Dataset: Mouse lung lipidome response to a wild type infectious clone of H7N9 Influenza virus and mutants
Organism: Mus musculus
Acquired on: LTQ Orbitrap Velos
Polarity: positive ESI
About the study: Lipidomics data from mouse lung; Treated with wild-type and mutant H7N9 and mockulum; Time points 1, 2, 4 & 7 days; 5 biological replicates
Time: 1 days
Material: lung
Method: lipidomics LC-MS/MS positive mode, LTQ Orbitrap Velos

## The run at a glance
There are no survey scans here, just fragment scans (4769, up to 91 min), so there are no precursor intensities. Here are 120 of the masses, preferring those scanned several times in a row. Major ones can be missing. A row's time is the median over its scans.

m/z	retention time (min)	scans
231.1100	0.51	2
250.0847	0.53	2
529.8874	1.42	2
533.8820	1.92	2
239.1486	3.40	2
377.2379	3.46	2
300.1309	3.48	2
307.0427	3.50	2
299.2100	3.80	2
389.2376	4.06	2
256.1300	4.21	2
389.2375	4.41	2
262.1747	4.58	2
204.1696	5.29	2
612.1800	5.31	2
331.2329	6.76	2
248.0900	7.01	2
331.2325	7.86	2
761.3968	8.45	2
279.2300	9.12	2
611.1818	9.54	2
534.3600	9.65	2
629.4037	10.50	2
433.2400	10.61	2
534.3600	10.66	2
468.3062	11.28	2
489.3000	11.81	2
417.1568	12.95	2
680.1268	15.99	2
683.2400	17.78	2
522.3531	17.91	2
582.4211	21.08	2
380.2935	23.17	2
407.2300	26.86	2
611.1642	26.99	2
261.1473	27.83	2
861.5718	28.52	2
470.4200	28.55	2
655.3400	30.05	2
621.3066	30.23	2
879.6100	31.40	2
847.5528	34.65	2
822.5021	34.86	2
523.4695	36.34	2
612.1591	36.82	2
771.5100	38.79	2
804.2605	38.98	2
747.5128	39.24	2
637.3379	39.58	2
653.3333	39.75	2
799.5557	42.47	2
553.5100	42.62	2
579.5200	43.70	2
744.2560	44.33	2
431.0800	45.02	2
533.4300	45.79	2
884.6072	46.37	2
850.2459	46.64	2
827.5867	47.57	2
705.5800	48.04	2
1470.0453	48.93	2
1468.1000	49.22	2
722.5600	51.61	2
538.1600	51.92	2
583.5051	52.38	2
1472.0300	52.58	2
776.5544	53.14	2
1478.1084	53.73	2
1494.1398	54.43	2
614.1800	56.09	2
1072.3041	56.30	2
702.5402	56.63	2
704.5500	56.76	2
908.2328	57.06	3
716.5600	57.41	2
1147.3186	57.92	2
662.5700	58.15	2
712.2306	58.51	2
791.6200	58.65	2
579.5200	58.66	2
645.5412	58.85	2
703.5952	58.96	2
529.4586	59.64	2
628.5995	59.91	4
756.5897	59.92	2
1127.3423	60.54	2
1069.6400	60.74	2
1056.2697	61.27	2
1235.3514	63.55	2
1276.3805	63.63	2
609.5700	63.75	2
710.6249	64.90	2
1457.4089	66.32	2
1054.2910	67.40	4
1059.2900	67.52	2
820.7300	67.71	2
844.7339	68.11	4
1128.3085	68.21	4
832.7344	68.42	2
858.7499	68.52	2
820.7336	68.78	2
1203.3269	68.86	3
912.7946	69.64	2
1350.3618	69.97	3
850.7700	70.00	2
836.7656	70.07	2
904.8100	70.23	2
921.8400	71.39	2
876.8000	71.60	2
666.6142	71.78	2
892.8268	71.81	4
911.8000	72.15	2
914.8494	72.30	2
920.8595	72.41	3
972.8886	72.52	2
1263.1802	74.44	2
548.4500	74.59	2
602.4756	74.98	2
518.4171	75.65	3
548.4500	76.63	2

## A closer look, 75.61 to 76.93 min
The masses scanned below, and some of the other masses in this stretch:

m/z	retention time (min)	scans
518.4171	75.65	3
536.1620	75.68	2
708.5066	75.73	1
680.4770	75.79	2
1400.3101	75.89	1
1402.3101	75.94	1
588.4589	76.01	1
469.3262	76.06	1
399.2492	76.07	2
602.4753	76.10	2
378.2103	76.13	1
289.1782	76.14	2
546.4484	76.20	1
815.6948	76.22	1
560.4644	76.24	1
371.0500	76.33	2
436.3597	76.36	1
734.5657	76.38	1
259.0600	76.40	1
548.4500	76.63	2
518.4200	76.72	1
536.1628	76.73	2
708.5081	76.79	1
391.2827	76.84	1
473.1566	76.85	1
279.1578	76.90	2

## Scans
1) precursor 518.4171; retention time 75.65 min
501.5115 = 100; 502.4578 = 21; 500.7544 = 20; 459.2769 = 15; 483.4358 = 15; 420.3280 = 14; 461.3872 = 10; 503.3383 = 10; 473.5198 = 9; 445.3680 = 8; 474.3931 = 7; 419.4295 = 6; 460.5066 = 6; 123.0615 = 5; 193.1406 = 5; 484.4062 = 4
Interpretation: Tentative composition C32H56NO4+. This scan alone may not settle the call. Much of the strong signal is not assigned to this ion.

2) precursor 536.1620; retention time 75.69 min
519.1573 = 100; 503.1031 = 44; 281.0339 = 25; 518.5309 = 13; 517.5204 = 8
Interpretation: Reads as siloxane background ion. This scan alone may not settle the call. Estimated probability 0.93.

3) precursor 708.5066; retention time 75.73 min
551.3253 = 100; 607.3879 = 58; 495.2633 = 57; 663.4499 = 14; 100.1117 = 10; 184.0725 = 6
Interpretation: Precursor loses C2H7N to 663.4499. Fragments with one fitting formula: 100.1117 C6H14N+. No confident formula. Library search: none.

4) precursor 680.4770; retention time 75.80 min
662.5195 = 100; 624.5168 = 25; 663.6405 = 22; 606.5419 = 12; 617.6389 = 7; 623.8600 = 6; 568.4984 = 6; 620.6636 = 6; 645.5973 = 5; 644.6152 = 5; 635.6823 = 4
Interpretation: Tentative composition C42H67NO4P+. Another ion of the same compound would help confirm this. Much of the strong signal is not assigned to this ion.

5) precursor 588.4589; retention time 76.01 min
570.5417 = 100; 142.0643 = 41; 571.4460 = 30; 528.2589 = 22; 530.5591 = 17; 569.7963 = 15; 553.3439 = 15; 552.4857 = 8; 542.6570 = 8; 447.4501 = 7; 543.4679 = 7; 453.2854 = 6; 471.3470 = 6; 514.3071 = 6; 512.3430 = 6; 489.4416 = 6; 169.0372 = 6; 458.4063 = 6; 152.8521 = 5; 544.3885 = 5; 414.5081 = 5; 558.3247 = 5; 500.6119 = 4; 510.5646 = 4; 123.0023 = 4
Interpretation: Tentative composition C36H62NO5+. This scan alone may not settle the call. Much of the strong signal is not assigned to this ion.

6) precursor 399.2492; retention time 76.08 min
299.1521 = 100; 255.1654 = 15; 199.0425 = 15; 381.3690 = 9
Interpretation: Ion formula C18H40O7P+; adduct and structure open. This scan alone may not settle the call. Much of the strong signal is not assigned to this ion.

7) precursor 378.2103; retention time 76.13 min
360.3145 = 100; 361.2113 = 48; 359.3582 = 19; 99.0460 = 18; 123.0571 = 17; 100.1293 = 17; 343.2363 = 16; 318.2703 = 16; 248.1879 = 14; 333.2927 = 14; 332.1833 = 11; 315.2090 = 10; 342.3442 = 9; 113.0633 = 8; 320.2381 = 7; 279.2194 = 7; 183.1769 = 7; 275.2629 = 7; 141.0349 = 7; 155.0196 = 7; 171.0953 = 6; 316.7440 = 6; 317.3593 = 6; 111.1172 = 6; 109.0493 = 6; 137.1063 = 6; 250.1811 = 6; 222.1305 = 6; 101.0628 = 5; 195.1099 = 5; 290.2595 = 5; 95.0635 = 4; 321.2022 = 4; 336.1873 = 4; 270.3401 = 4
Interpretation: Fragments with one fitting formula: 137.1063 C8H13N2+, 111.1172 C8H15+. No confident formula. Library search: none.

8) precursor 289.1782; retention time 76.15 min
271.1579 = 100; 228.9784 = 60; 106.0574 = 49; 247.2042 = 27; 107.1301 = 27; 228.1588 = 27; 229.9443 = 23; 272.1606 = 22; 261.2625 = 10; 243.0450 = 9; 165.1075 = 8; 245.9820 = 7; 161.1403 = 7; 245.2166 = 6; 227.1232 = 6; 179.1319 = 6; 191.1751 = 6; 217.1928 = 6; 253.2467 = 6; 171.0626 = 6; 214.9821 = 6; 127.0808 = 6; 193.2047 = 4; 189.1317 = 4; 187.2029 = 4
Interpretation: Tentative composition C18H25O3+. This scan alone may not settle the call. Much of the strong signal is not assigned to this ion.

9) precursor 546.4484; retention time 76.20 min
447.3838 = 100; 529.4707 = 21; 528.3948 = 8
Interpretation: Tentative composition C34H60NO4+. This scan alone may not settle the call. Estimated probability 0.77.

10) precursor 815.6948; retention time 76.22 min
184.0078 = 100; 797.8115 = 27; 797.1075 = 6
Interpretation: Ion formula C47H96N2O6P+; adduct and structure open. This scan alone may not settle the call.

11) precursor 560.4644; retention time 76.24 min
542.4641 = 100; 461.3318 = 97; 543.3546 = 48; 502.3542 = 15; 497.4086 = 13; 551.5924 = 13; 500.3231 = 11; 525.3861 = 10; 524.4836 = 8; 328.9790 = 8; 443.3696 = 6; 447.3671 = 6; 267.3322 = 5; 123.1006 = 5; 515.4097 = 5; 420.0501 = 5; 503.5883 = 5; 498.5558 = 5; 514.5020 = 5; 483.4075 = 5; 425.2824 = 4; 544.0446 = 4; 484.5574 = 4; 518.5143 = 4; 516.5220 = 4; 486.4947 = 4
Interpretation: Ion formula C35H62NO4+; adduct and structure open. This scan alone may not settle the call. Much of the strong signal is not assigned to this ion.

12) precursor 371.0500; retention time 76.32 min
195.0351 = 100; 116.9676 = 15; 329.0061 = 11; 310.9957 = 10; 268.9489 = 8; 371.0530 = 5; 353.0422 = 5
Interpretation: Ranked ion formulas (unconfirmed): C15H16FN2O4S2+ 0.36. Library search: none.

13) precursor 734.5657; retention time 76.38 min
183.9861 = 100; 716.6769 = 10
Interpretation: Ion formula C40H81NO8P+; adduct and structure open. This scan alone may not settle the call.

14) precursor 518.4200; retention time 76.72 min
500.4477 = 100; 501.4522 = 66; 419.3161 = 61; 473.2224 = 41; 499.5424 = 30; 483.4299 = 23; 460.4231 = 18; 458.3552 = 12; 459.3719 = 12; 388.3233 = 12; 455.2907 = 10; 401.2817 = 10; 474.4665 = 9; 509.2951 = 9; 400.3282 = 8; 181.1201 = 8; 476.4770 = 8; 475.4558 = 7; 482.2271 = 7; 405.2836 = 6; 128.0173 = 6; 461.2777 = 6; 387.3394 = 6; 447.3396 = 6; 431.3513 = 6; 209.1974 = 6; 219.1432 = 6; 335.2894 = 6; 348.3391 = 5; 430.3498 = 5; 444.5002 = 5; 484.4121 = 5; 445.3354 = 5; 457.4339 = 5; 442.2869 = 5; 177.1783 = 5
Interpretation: Tentative composition C32H56NO4+. This scan alone may not settle the call. Much of the strong signal is not assigned to this ion.

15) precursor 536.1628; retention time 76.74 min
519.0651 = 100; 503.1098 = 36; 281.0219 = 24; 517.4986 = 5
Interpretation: Reads as siloxane background ion. This scan alone may not settle the call. Estimated probability 0.93.

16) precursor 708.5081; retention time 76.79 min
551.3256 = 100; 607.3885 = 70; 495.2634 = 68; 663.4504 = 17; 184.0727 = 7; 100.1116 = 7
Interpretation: Precursor loses C2H7N to 663.4504. Fragments with one fitting formula: 100.1116 C6H14N+. No confident formula. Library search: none.

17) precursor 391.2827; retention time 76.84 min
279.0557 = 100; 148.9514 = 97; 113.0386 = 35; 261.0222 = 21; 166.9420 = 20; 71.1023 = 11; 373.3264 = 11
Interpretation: Tentative composition C24H39O4+. This scan alone may not settle the call. Much of the strong signal is not assigned to this ion.

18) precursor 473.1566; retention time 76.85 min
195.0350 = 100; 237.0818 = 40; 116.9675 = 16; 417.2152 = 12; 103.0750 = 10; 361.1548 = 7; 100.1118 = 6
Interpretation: Fragments with one fitting formula: 103.0750 C5H11O2+, 100.1118 C6H14N+. No confident formula. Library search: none.

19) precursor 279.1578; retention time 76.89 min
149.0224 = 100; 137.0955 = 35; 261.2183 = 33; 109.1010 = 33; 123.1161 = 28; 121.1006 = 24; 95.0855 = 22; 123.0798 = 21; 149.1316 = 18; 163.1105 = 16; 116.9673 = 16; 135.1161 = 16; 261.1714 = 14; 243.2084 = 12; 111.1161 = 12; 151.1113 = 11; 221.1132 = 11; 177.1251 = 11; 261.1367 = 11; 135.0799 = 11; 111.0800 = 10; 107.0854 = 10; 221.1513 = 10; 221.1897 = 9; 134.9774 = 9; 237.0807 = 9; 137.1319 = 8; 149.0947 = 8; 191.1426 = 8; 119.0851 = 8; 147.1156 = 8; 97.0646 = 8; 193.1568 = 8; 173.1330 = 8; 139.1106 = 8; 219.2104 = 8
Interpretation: Assigned ions: 149.0224 C8H5O3+, 137.0955 C9H13O+, 123.1161 C9H15+, 121.1006 C9H13+, 109.1010 C8H13+, 95.0855 C7H11+. C16H23O4+; most likely C16H22O4 as [M+H]+. No structure assigned. Estimated probability 0.98. Likely class: Benzene and substituted derivatives.
Structure candidates for C16H22O4 [M+H]+, most likely first: Dibutyl phthalate, CCCCOC(=O)c1ccccc1C(=O)OCCCC (0.20); Diisobutyl phthalate, CC(C)COC(=O)c1ccccc1C(=O)OCC(C)C (0.08); MEHP, CCCCC(CC)COC(=O)c1ccccc1C(=O)O (0.06); Octyl hydrogen phthalate, CCCCCCCCOC(=O)c1ccccc1C(=O)O (0.05); not listed (0.61)

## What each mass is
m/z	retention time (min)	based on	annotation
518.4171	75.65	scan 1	tentatively C32H56NO4+ (the spectrum may be mixed)
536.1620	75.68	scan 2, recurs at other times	probably a siloxane background ion (perhaps background, or a peak's tail)
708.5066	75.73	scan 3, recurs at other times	not assigned (perhaps background, or a peak's tail)
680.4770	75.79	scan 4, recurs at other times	tentatively C42H67NO4P+ (the spectrum may be mixed) (perhaps background, or a peak's tail)
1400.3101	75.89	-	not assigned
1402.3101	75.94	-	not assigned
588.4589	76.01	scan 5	tentatively C36H62NO5+ (the spectrum may be mixed)
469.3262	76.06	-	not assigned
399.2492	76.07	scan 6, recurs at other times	probably C18H40O7P+ (the spectrum may be mixed) (perhaps background, or a peak's tail)
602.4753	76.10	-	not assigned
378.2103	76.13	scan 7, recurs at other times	not assigned (perhaps background, or a peak's tail)
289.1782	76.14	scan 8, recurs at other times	tentatively C18H25O3+ (the spectrum may be mixed) (perhaps background, or a peak's tail)
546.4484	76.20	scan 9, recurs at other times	tentatively C34H60NO4+ (perhaps background, or a peak's tail)
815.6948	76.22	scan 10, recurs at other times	probably C47H96N2O6P+ (perhaps background, or a peak's tail)
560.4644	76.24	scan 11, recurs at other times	probably C35H62NO4+ (the spectrum may be mixed) (perhaps background, or a peak's tail)
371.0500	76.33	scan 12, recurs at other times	not assigned (perhaps background, or a peak's tail)
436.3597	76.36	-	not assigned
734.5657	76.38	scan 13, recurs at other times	probably C40H81NO8P+ (perhaps background, or a peak's tail)
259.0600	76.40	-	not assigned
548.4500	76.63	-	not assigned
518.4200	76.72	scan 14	tentatively C32H56NO4+ (the spectrum may be mixed)
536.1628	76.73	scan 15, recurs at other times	probably a siloxane background ion (perhaps background, or a peak's tail)
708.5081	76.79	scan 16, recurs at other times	not assigned (perhaps background, or a peak's tail)
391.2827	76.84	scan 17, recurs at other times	tentatively C24H39O4+ (the spectrum may be mixed) (perhaps background, or a peak's tail)
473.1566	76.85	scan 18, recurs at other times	not assigned (perhaps background, or a peak's tail)
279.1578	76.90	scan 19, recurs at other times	probably C16H22O4 [M+H]+ (perhaps background, or a peak's tail)